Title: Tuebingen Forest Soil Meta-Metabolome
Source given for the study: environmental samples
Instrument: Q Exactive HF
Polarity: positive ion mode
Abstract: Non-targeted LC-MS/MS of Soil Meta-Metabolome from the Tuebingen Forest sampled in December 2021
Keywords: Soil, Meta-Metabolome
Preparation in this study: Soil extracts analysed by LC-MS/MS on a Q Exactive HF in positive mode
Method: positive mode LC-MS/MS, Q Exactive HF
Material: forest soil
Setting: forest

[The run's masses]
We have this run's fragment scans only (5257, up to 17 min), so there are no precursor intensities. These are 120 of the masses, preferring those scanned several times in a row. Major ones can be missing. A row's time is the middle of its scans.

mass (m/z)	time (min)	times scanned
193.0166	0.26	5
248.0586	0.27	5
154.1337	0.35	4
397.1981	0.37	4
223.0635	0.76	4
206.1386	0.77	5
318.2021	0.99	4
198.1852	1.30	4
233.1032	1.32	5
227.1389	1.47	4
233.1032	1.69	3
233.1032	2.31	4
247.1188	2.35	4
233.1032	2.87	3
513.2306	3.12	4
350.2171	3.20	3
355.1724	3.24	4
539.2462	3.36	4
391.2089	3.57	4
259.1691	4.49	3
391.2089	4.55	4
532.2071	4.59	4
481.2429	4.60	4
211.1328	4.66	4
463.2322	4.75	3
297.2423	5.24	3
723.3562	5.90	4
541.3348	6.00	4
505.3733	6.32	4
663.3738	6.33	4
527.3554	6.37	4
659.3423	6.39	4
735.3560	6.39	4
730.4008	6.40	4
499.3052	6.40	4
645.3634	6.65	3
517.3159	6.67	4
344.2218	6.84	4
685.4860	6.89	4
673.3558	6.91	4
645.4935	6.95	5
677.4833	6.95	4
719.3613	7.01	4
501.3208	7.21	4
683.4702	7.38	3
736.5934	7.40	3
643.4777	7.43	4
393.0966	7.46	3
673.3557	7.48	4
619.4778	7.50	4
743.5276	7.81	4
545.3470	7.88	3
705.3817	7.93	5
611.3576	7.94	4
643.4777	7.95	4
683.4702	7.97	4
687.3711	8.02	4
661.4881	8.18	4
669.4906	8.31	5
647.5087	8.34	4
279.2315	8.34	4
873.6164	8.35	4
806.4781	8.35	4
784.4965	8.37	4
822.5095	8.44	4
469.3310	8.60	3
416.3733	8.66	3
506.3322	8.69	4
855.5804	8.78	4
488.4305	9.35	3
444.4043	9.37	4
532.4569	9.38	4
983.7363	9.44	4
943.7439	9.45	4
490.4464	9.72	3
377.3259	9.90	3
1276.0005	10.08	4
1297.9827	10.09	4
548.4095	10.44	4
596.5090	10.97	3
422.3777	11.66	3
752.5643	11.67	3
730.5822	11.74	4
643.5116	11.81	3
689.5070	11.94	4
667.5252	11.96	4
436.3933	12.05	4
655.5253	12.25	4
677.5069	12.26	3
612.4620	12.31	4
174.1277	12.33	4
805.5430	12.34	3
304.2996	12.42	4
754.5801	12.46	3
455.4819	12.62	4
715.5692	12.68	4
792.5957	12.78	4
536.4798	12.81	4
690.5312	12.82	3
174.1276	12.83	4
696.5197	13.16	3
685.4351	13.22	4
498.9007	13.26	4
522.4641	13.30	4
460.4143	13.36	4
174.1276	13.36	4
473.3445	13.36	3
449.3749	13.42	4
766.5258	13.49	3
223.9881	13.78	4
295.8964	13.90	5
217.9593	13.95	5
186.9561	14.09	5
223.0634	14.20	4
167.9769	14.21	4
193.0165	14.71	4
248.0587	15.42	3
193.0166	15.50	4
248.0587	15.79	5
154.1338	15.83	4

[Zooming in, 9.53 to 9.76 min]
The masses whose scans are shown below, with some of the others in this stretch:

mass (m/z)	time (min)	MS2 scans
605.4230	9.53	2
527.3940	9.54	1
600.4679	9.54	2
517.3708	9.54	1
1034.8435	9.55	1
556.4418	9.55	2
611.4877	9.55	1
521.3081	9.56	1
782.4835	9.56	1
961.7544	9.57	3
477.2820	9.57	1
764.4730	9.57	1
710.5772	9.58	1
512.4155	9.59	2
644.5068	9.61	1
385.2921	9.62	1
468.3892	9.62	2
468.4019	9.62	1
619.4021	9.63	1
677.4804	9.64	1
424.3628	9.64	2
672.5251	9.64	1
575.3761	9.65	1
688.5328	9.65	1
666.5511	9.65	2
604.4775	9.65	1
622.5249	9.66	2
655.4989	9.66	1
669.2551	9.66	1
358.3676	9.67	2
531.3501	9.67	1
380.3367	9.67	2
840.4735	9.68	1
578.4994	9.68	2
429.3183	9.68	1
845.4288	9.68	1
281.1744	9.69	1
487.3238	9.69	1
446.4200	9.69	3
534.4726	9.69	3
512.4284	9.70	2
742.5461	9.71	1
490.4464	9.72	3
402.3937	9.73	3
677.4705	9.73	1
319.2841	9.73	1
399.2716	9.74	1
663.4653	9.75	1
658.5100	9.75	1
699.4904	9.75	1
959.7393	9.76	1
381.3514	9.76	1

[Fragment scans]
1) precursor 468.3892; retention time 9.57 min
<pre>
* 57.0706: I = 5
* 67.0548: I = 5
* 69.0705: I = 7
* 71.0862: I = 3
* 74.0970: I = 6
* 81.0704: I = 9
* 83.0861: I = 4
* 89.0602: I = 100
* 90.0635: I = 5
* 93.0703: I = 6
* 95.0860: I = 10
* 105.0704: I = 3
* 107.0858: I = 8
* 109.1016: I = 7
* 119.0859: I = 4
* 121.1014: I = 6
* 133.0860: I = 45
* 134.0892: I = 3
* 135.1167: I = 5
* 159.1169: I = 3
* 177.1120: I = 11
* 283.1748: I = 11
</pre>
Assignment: Likely formula C24H50O7 ([M+NH4]+, ion C24H54NO7+). Likely class: Organooxygen compounds.
Chance of each structure for C24H50O7 [M+NH4]+: Hexaethylene glycol monododecyl ether, CCCCCCCCCCCCOCCOCCOCCOCCOCCOCCO: 0.52; none of these: 0.48
Peaks: 283.1748: C12H27O7+; 119.0859: C9H11+; 109.1016: C8H13+; 107.0858: C8H11+; 95.0860: C7H11+; 93.0703: C7H9+; 83.0861: C6H11+; 81.0704: C6H9+; 69.0705: C5H9+; 67.0548: C5H7+; 57.0706: C4H9+

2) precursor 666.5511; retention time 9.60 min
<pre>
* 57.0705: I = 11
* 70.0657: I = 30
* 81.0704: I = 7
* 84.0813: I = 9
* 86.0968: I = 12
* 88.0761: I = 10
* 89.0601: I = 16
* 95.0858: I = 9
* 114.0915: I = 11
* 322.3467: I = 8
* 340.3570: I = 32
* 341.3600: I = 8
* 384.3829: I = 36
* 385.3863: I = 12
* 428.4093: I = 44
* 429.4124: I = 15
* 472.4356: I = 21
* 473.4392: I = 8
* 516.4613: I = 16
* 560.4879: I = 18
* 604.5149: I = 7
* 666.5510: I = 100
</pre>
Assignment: Best formula C36H75NO9 as [M+H]+; not identified further.
Peaks: 666.5510: C36H76NO9+ (precursor); 604.5149: C34H70NO7+ (loss of C2H6O2); 560.4879: C32H66NO6+; 516.4613: C30H62NO5+; 472.4356: C28H58NO4+; 428.4093: C26H54NO3+; 384.3829: C24H50NO2+; 340.3570: C22H46NO+; 322.3467: C22H44N+; 114.0915: C6H12NO+; 95.0858: C7H11+; 88.0761: C4H10NO+; 86.0968: C5H12N+; 84.0813: C5H10N+; 81.0704: C6H9+; 70.0657: C4H8N+; 57.0705: C4H9+

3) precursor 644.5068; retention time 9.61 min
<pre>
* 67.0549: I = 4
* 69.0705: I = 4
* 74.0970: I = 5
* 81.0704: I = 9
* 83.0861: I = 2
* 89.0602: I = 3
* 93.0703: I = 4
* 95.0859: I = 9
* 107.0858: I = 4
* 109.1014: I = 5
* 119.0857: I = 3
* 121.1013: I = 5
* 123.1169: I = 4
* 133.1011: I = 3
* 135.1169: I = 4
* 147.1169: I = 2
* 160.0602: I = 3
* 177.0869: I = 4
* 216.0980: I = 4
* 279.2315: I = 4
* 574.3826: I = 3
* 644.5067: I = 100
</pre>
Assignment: By mass alone: 119.0857 C9H11+, 109.1014 C8H13+, 107.0858 C8H11+, 95.0859 C7H11+, 93.0703 C7H9+, 89.0602 C4H9O2+, 83.0861 C6H11+.

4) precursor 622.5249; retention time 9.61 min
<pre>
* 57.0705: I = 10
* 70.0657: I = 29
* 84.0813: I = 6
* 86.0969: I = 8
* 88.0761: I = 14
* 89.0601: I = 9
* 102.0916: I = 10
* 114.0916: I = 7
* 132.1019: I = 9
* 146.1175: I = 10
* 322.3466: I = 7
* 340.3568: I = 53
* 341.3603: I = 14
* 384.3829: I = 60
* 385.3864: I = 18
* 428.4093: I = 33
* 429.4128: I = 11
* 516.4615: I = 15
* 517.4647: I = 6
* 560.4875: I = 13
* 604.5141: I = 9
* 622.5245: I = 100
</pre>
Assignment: Level 4: C34H71NO8 | [M+H]+.
Peaks: 622.5245: C34H72NO8+ (precursor); 604.5141: C34H70NO7+ (loss of H2O); 560.4875: C32H66NO6+ (loss of C2H6O2); 516.4615: C30H62NO5+; 428.4093: C26H54NO3+; 384.3829: C24H50NO2+; 340.3568: C22H46NO+; 322.3466: C22H44N+; 146.1175: C7H16NO2+; 132.1019: C6H14NO2+; 114.0916: C6H12NO+; 102.0916: C5H12NO+; 88.0761: C4H10NO+; 86.0969: C5H12N+; 84.0813: C5H10N+; 70.0657: C4H8N+; 57.0705: C4H9+

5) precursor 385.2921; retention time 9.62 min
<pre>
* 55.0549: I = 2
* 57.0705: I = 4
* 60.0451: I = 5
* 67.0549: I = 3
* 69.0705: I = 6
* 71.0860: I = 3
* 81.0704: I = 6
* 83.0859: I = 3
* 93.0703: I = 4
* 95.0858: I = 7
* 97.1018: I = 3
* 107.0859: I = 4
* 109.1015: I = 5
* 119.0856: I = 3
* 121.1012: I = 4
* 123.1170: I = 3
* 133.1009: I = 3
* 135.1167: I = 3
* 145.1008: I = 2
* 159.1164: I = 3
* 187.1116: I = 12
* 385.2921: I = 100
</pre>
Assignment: Composition C20H42NaO5+; not identified further. Likely class: Organooxygen compounds. This ion alone may not settle the call.
Peaks: 385.2921: C20H42NaO5+ (precursor); 119.0856: C9H11+; 109.1015: C8H13+; 107.0859: C8H11+; 97.1018: C7H13+; 95.0858: C7H11+; 93.0703: C7H9+; 83.0859: C6H11+; 81.0704: C6H9+; 71.0860: C5H11+; 69.0705: C5H9+; 67.0549: C5H7+; 57.0705: C4H9+; 55.0549: C4H7+

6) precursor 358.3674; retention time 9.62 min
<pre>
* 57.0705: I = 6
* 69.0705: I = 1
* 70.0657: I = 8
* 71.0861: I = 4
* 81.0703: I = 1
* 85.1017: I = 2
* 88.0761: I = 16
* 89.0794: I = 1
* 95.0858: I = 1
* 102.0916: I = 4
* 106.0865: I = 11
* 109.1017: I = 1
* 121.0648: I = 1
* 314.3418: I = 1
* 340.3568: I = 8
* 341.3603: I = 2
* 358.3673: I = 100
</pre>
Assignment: Composition C22H48NO2+; not identified further.
Peaks: 358.3673: C22H48NO2+ (precursor); 340.3568: C22H46NO+ (loss of H2O); 314.3418: C20H44NO+ (loss of C2H4O); 109.1017: C8H13+; 95.0858: C7H11+; 85.1017: C6H13+; 81.0703: C6H9+; 71.0861: C5H11+; 69.0705: C5H9+; 57.0705: C4H9+

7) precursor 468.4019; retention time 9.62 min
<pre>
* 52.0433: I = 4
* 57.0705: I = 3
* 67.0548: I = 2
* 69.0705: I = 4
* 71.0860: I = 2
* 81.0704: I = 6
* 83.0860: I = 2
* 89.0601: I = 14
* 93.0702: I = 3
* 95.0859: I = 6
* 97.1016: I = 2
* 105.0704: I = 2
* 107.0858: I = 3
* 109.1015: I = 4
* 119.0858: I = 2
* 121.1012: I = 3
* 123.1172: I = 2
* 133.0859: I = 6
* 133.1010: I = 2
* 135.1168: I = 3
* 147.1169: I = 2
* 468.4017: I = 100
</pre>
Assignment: Likely formula C26H55NO4 ([M+Na]+, ion C26H55NNaO4+). This ion alone may not settle the call.
Peaks: 468.4017: C26H55NNaO4+ (precursor); 119.0858: C9H11+; 109.1015: C8H13+; 107.0858: C8H11+; 105.0704: C8H9+; 97.1016: C7H13+; 95.0859: C7H11+; 93.0702: C7H9+; 83.0860: C6H11+; 81.0704: C6H9+; 71.0860: C5H11+; 69.0705: C5H9+; 67.0548: C5H7+; 57.0705: C4H9+

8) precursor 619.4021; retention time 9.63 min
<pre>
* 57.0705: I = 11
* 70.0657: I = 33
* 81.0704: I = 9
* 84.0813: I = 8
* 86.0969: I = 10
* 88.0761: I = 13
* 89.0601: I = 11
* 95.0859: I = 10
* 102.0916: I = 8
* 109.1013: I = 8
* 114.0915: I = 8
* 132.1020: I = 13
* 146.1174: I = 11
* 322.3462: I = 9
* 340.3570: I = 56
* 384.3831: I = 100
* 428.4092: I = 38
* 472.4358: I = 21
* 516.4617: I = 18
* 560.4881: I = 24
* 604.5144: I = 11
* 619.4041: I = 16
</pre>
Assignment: By mass alone: 146.1174 C7H16NO2+, 132.1020 C6H14NO2+, 114.0915 C6H12NO+, 109.1013 C8H13+, 102.0916 C5H12NO+, 95.0859 C7H11+, 89.0601 C4H9O2+, 88.0761 C4H10NO+, 86.0969 C5H12N+, 84.0813 C5H10N+, 81.0704 C6H9+.

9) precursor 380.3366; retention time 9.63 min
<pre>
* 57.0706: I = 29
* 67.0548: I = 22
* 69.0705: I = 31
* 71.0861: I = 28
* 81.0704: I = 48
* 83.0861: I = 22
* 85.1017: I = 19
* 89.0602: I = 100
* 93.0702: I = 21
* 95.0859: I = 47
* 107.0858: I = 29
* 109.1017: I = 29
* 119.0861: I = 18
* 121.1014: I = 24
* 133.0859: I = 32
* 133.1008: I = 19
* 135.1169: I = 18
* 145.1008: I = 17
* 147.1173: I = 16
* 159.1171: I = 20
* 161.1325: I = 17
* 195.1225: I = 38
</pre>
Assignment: [M+NH4]+ of C20H42O5; a weak lead is 3,6,9,12-Tetraoxatetracosan-1-ol, CCCCCCCCCCCCOCCOCCOCCOCCO or something close to it. Likely class: Organooxygen compounds.
Peaks: 195.1225: C8H19O5+; 161.1325: C12H17+; 119.0861: C9H11+; 109.1017: C8H13+; 107.0858: C8H11+; 95.0859: C7H11+; 93.0702: C7H9+; 85.1017: C6H13+; 83.0861: C6H11+; 81.0704: C6H9+; 71.0861: C5H11+; 69.0705: C5H9+; 67.0548: C5H7+; 57.0706: C4H9+

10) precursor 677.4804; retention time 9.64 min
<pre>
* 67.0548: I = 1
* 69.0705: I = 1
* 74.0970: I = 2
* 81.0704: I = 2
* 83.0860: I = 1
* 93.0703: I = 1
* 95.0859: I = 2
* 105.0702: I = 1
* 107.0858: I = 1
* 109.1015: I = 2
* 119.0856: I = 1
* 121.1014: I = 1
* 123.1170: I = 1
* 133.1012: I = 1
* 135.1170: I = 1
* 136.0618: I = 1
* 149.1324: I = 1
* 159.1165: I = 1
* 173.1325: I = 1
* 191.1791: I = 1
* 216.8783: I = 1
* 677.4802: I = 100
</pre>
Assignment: Likely formula C34H70O11 ([M+Na]+, ion C34H70NaO11+). Likely class: Organooxygen compounds. This ion alone may not settle the call.
Peaks: 677.4802: C34H70NaO11+ (precursor); 191.1791: C14H23+; 173.1325: C13H17+; 149.1324: C11H17+; 119.0856: C9H11+; 109.1015: C8H13+; 107.0858: C8H11+; 105.0702: C8H9+; 95.0859: C7H11+; 93.0703: C7H9+; 83.0860: C6H11+; 81.0704: C6H9+; 69.0705: C5H9+; 67.0548: C5H7+

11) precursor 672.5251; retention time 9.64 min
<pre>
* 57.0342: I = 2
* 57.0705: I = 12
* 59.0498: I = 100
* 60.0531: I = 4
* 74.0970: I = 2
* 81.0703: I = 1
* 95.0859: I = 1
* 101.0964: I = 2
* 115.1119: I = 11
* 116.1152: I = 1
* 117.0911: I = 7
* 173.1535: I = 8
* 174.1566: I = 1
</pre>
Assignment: Appears at about the same time as scan 10, and together they fit one molecule, C34H70O11, as [M+Na]+ there and [M+NH4]+ here. That would make the ion C34H74NO11+.
Chance of each structure for C34H70O11 [M+NH4]+: CCCCOC(C)COC(C)COC(C)COC(C)COC(C)COC(C)COC(C)COC(C)COC(C)COC(C)CO: 0.20; CCCCOCC(C)OCC(C)OCC(C)OCC(C)OCC(C)OCC(C)OCC(C)OCC(C)OCC(C)OCC(C)O (in silico): 0.18; none of these: 0.62
Peaks: 173.1535: C10H21O2+; 117.0911: C6H13O2+; 115.1119: C7H15O+; 59.0498: C3H7O+; 57.0705: C4H9+

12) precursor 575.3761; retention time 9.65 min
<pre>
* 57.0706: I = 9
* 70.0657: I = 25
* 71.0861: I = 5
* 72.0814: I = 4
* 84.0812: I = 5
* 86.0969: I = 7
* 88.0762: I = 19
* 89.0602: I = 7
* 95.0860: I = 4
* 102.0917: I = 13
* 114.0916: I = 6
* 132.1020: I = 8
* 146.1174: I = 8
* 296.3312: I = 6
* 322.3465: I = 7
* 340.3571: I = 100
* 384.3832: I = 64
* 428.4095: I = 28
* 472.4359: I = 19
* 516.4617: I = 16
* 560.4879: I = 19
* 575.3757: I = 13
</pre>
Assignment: By mass alone: 146.1174 C7H16NO2+, 132.1020 C6H14NO2+, 114.0916 C6H12NO+, 102.0917 C5H12NO+, 89.0602 C4H9O2+, 88.0762 C4H10NO+, 86.0969 C5H12N+.

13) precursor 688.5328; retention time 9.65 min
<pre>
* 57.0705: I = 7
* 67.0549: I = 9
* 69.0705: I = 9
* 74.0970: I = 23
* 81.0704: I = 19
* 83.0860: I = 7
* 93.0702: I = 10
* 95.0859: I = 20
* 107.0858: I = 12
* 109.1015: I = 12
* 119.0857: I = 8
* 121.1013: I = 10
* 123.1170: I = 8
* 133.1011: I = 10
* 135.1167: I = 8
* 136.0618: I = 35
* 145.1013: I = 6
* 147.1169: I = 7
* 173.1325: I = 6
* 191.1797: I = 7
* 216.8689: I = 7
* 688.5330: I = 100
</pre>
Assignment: Appears at about the same time as scan 2, and the two masses fit one molecule, C36H75NO9, as [M+H]+ there and [M+Na]+ here. Without that clue: By mass alone: 173.1325 C13H17+, 136.0618 C5H6N5+, 119.0857 C9H11+, 109.1015 C8H13+, 107.0858 C8H11+, 95.0859 C7H11+, 93.0702 C7H9+, 83.0860 C6H11+, 81.0704 C6H9+.

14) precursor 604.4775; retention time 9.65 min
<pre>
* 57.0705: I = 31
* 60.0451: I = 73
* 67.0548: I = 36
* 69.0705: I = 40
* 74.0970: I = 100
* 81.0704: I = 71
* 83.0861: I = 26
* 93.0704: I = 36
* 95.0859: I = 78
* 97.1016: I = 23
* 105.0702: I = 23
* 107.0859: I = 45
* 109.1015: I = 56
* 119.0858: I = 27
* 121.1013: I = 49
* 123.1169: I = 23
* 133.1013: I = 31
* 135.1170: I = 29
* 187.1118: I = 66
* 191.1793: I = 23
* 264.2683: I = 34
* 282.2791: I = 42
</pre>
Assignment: By mass alone: 119.0858 C9H11+, 109.1015 C8H13+, 107.0859 C8H11+, 105.0702 C8H9+, 97.1016 C7H13+, 95.0859 C7H11+, 93.0704 C7H9+, 81.0704 C6H9+.

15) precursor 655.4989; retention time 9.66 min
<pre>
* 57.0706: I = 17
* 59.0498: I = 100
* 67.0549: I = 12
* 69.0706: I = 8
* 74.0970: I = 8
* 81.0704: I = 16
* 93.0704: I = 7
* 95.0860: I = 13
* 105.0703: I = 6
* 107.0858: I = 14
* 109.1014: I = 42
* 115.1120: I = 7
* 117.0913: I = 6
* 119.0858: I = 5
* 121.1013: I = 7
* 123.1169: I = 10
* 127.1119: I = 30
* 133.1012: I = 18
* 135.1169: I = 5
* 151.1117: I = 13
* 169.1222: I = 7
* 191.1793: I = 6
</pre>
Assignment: Appears at about the same time as scan 10, and together they fit one molecule, C34H70O11, as [M+Na]+ there and [M+H]+ here. The ion is then C34H71O11+.
Peaks: 191.1793: C14H23+; 169.1222: C10H17O2+; 151.1117: C10H15O+; 127.1119: C8H15O+; 119.0858: C9H11+; 117.0913: C6H13O2+; 115.1120: C7H15O+; 109.1014: C8H13+; 107.0858: C8H11+; 105.0703: C8H9+; 95.0860: C7H11+; 93.0704: C7H9+; 81.0704: C6H9+; 69.0706: C5H9+; 67.0549: C5H7+; 59.0498: C3H7O+; 57.0706: C4H9+

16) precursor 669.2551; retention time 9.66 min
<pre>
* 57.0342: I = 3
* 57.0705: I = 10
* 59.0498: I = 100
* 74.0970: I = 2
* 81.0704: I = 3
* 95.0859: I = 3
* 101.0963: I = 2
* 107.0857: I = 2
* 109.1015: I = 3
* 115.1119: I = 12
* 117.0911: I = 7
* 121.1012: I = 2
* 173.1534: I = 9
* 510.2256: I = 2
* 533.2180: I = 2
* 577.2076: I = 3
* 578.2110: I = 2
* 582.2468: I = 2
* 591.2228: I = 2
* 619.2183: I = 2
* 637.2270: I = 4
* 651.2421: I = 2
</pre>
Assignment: By mass alone: 173.1534 C10H21O2+, 117.0911 C6H13O2+, 115.1119 C7H15O+.

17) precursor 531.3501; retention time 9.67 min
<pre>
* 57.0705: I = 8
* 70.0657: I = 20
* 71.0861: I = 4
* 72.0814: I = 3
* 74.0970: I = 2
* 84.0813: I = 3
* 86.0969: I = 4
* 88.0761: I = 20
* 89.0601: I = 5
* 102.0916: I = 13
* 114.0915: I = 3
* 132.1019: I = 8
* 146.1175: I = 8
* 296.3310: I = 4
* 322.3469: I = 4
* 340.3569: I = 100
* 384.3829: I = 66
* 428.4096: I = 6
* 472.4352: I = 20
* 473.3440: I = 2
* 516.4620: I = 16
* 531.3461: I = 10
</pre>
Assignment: By mass alone: 146.1175 C7H16NO2+, 132.1019 C6H14NO2+, 102.0916 C5H12NO+, 88.0761 C4H10NO+.

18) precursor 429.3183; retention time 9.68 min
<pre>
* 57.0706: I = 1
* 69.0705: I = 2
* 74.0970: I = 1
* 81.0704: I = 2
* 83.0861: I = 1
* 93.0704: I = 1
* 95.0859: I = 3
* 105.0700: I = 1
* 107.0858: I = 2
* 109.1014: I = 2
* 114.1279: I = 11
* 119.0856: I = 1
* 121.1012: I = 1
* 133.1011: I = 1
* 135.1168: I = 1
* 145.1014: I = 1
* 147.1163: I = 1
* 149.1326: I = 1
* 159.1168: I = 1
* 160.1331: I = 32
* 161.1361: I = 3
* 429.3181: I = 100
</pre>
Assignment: Tentative composition C22H46NaO6+. This ion alone may not settle the call.

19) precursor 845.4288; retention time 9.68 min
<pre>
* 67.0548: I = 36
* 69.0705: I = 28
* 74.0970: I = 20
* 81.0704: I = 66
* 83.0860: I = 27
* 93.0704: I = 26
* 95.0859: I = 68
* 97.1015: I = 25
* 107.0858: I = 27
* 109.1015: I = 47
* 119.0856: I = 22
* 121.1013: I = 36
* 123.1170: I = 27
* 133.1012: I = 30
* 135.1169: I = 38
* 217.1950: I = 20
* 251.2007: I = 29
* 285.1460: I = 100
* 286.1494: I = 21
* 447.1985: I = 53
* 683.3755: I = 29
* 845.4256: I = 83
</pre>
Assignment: Neutral losses: C6H10O5 to 683.3755. By mass alone: 119.0856 C9H11+, 109.1015 C8H13+, 107.0858 C8H11+, 97.1015 C7H13+, 95.0859 C7H11+, 93.0704 C7H9+, 83.0860 C6H11+, 81.0704 C6H9+.

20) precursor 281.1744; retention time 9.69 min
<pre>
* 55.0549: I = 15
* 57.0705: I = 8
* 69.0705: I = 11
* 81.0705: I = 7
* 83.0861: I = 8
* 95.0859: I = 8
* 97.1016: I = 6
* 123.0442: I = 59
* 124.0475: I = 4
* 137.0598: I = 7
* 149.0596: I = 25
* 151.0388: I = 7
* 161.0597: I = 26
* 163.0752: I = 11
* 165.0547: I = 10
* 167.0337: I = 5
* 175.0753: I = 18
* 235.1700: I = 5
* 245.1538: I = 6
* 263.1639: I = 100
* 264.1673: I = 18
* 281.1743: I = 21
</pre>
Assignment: Level 3: related to the [M+H]+ ion of 2-hydroxy-6-nonylbenzoic acid, CCCCCCCCCc1cccc(O)c1C(=O)O, with +O (+15.9949 Da). That gives C16H24O4 ([M+H]+). Suggests an extra oxygen (hydroxylated or oxidized form). The link is tentative.
Peaks: 281.1743: C16H25O4+ (precursor); 263.1639: C16H23O3+ (loss of H2O); 245.1538: C16H21O2+ (loss of 2 H2O); 235.1700: C15H23O2+ (loss of CH2O2); 167.0337: C8H7O4+; 165.0547: C9H9O3+; 163.0752: C10H11O2+; 151.0388: C8H7O3+; 149.0596: C9H9O2+; 137.0598: C8H9O2+; 123.0442: C7H7O2+; 97.1016: C7H13+; 83.0861: C6H11+; 69.0705: C5H9+; 57.0705: C4H9+; 55.0549: C4H7+

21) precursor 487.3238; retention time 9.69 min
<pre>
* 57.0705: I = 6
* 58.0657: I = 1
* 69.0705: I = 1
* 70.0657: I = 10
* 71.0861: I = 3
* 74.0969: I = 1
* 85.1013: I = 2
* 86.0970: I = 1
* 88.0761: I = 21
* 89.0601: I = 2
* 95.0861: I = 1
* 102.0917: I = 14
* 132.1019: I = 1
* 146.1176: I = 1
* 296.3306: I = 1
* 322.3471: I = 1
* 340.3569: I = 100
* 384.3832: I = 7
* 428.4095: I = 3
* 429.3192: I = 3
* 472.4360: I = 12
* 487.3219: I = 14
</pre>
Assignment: Composition C24H48NaO8+; not identified further. This ion alone may not settle the call.

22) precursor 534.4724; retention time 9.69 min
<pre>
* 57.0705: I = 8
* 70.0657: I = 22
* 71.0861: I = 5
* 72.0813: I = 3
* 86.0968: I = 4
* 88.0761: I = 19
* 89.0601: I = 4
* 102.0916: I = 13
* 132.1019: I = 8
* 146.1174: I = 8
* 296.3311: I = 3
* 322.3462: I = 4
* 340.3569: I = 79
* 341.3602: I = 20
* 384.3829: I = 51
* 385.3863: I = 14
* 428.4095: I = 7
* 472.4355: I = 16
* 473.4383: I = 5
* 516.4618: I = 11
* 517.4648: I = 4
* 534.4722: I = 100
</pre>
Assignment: C30H64NO6+ fits the precursor's mass; [M+H]+ of C30H63NO6. Structure not assigned.
Peaks: 534.4722: C30H64NO6+ (precursor); 516.4618: C30H62NO5+ (loss of H2O); 472.4355: C28H58NO4+ (loss of C2H6O2); 428.4095: C26H54NO3+; 384.3829: C24H50NO2+; 340.3569: C22H46NO+; 146.1174: C7H16NO2+; 132.1019: C6H14NO2+; 102.0916: C5H12NO+; 88.0761: C4H10NO+; 86.0968: C5H12N+; 72.0813: C4H10N+; 71.0861: C5H11+; 70.0657: C4H8N+; 57.0705: C4H9+

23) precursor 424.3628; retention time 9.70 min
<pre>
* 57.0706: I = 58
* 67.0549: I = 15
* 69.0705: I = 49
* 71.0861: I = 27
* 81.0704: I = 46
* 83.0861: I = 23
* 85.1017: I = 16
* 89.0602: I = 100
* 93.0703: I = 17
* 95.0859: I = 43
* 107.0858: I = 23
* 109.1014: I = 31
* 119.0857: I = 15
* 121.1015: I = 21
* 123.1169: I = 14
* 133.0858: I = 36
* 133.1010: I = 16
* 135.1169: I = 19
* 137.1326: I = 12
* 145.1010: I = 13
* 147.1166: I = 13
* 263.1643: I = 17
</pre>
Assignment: [M+NH4]+ of C22H46O6; a weak lead is Laureth-5, CCCCCCCCCCCCOCCOCCOCCOCCOCCO or something close to it.
Peaks: 137.1326: C10H17+; 119.0857: C9H11+; 109.1014: C8H13+; 107.0858: C8H11+; 95.0859: C7H11+; 93.0703: C7H9+; 85.1017: C6H13+; 83.0861: C6H11+; 81.0704: C6H9+; 71.0861: C5H11+; 69.0705: C5H9+; 67.0549: C5H7+; 57.0706: C4H9+

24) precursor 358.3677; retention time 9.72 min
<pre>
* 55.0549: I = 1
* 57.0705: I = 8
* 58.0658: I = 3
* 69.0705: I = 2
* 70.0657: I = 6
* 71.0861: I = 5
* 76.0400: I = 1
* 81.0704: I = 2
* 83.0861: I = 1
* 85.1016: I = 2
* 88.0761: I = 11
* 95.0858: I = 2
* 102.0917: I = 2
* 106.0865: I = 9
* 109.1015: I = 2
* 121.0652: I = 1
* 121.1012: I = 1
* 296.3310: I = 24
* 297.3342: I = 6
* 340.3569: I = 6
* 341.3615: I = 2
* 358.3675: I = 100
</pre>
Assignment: Composition C22H48NO2+; not identified further.
Peaks: 358.3675: C22H48NO2+ (precursor); 340.3569: C22H46NO+ (loss of H2O); 296.3310: C20H42N+ (loss of C2H6O2); 109.1015: C8H13+; 95.0858: C7H11+; 85.1016: C6H13+; 83.0861: C6H11+; 81.0704: C6H9+; 71.0861: C5H11+; 69.0705: C5H9+; 57.0705: C4H9+; 55.0549: C4H7+

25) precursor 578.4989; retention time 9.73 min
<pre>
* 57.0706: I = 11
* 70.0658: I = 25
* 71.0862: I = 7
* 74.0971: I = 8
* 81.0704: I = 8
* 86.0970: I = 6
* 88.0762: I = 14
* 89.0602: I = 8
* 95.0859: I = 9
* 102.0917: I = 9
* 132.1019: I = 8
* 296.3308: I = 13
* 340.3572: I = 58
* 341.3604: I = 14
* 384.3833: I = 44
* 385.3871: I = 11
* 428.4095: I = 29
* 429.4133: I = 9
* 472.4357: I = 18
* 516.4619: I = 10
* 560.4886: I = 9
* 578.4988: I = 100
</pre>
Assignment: Neutral losses: H2O to 560.4886. Formula candidates: C32H68NO7+ 0.90. If right, neutral C32H67NO7, [M+H]+. Assuming C32H68NO7+: peaks explained: 560.4886 C32H66NO6+, 516.4619 C30H62NO5+, 472.4357 C28H58NO4+, 428.4095 C26H54NO3+, 384.3833 C24H50NO2+, 340.3572 C22H46NO+, 296.3308 C20H42N+, 132.1019 C6H14NO2+, 102.0917 C5H12NO+, 95.0859 C7H11+, 88.0762 C4H10NO+, 86.0970 C5H12N+, 81.0704 C6H9+, 74.0971 C4H12N+, 71.0862 C5H11+, 70.0658 C4H8N+, 57.0706 C4H9+.

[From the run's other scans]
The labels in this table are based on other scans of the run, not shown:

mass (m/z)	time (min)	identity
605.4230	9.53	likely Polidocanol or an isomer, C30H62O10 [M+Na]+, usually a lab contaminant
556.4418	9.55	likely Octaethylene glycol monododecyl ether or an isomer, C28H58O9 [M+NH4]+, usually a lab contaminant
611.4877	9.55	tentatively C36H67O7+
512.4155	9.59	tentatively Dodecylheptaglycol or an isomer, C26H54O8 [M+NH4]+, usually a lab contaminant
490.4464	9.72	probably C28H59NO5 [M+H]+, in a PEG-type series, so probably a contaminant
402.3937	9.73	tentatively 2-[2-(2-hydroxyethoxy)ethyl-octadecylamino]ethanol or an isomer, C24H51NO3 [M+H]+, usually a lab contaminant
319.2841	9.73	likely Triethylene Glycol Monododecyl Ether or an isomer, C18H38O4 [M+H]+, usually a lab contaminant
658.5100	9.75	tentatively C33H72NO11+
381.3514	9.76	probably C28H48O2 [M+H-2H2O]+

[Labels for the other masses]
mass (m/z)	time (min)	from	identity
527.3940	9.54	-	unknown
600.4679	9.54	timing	probably [M+NH4]+ of the molecule that gives 605.4230 (likely Polidocanol or an isomer), usually a lab contaminant
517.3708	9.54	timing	probably [M+Na]+ of the molecule that gives 512.4155 (tentatively Dodecylheptaglycol or an isomer), usually a lab contaminant
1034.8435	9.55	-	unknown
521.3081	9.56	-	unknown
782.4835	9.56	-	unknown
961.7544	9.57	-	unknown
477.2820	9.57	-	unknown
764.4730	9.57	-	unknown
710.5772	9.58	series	probably a PEG-type polymer or detergent, in a series 44.026 Da apart in neutral mass
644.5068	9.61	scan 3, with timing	probably [M+Na]+ of the molecule that gives 622.5249 (C34H71NO8), in a PEG-type series, so probably a contaminant
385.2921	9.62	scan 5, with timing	probably [M+Na]+ of the molecule that gives 380.3367 (tentatively 3,6,9,12-Tetraoxatetracosan-1-ol or an isomer), usually a lab contaminant
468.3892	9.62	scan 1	probably C24H50O7 [M+NH4]+, in a PEG-type series, so probably a contaminant
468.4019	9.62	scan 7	probably C26H55NO4 [M+Na]+
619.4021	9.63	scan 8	unknown
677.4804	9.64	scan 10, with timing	probably [M+Na]+ of the molecule that gives 672.5251 (C34H70O11)
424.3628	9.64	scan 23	tentatively Laureth-5 or an isomer, C22H46O6 [M+NH4]+, usually a lab contaminant
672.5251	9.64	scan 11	probably C34H70O11 [M+NH4]+
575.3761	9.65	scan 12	unknown
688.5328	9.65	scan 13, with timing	probably [M+Na]+ of the molecule that gives 666.5511 (C36H75NO9), in a PEG-type series, so probably a contaminant
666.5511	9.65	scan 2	probably C36H75NO9 [M+H]+, in a PEG-type series, so probably a contaminant
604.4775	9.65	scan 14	unknown
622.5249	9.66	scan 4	probably C34H71NO8 [M+H]+, in a PEG-type series, so probably a contaminant
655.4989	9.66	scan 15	probably C34H71O11+
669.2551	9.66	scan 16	unknown
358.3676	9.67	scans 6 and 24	C22H48NO2+, in a PEG-type series, so probably a contaminant
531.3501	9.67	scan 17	unknown
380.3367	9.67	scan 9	tentatively 3,6,9,12-Tetraoxatetracosan-1-ol or an isomer, C20H42O5 [M+NH4]+, usually a lab contaminant
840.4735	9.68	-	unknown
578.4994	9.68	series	probably a PEG-type polymer or detergent, in a series 44.026 Da apart in neutral mass
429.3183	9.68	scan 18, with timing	probably [M+Na]+ of the molecule that gives 424.3628 (tentatively Laureth-5 or an isomer), usually a lab contaminant
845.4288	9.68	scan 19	unknown
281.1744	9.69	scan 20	probably C16H24O4 [M+H]+
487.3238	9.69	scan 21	probably C24H48NaO8+
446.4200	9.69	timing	probably [M+H]+ of the molecule that gives 468.4019 (C26H55NO4)
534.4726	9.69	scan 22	probably C30H63NO6 [M+H]+, in a PEG-type series, so probably a contaminant
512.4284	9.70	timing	probably [M+Na]+ of the molecule that gives 490.4464 (C28H59NO5), in a PEG-type series, so probably a contaminant
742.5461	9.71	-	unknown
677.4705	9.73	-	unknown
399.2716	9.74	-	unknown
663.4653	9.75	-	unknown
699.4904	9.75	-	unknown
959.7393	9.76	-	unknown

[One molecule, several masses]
- At 9.53 min, 2 masses probably come from one molecule, likely Polidocanol or an isomer (C30H62O10), usually a lab contaminant: 605.4230 [M+Na]+ and 600.4679 [M+NH4]+.
- At 9.59 min, 2 masses probably come from one molecule, tentatively Dodecylheptaglycol or an isomer (C26H54O8), usually a lab contaminant: 512.4155 [M+NH4]+ and 517.3708 [M+Na]+.
- At 9.62 min, 2 masses probably come from one molecule, C26H55NO4: 468.4019 [M+Na]+ and 446.4200 [M+H]+.
- At 9.64 min, 2 masses probably come from one molecule, tentatively Laureth-5 or an isomer (C22H46O6), usually a lab contaminant: 424.3628 [M+NH4]+ and 429.3183 [M+Na]+.
- At 9.64 min, 2 masses probably come from one molecule, C34H70O11: 672.5251 [M+NH4]+ and 677.4804 [M+Na]+.
- At 9.65 min, 2 masses probably come from one molecule, C36H75NO9, in a PEG-type series, so probably a contaminant: 666.5511 [M+H]+ and 688.5328 [M+Na]+.
- At 9.66 min, 2 masses probably come from one molecule, C34H71NO8, in a PEG-type series, so probably a contaminant: 622.5249 [M+H]+ and 644.5068 [M+Na]+.
- At 9.67 min, 2 masses probably come from one molecule, tentatively 3,6,9,12-Tetraoxatetracosan-1-ol or an isomer (C20H42O5), usually a lab contaminant: 380.3367 [M+NH4]+ and 385.2921 [M+Na]+.
- At 9.72 min, 2 masses probably come from one molecule, C28H59NO5, in a PEG-type series, so probably a contaminant: 490.4464 [M+H]+ and 512.4284 [M+Na]+.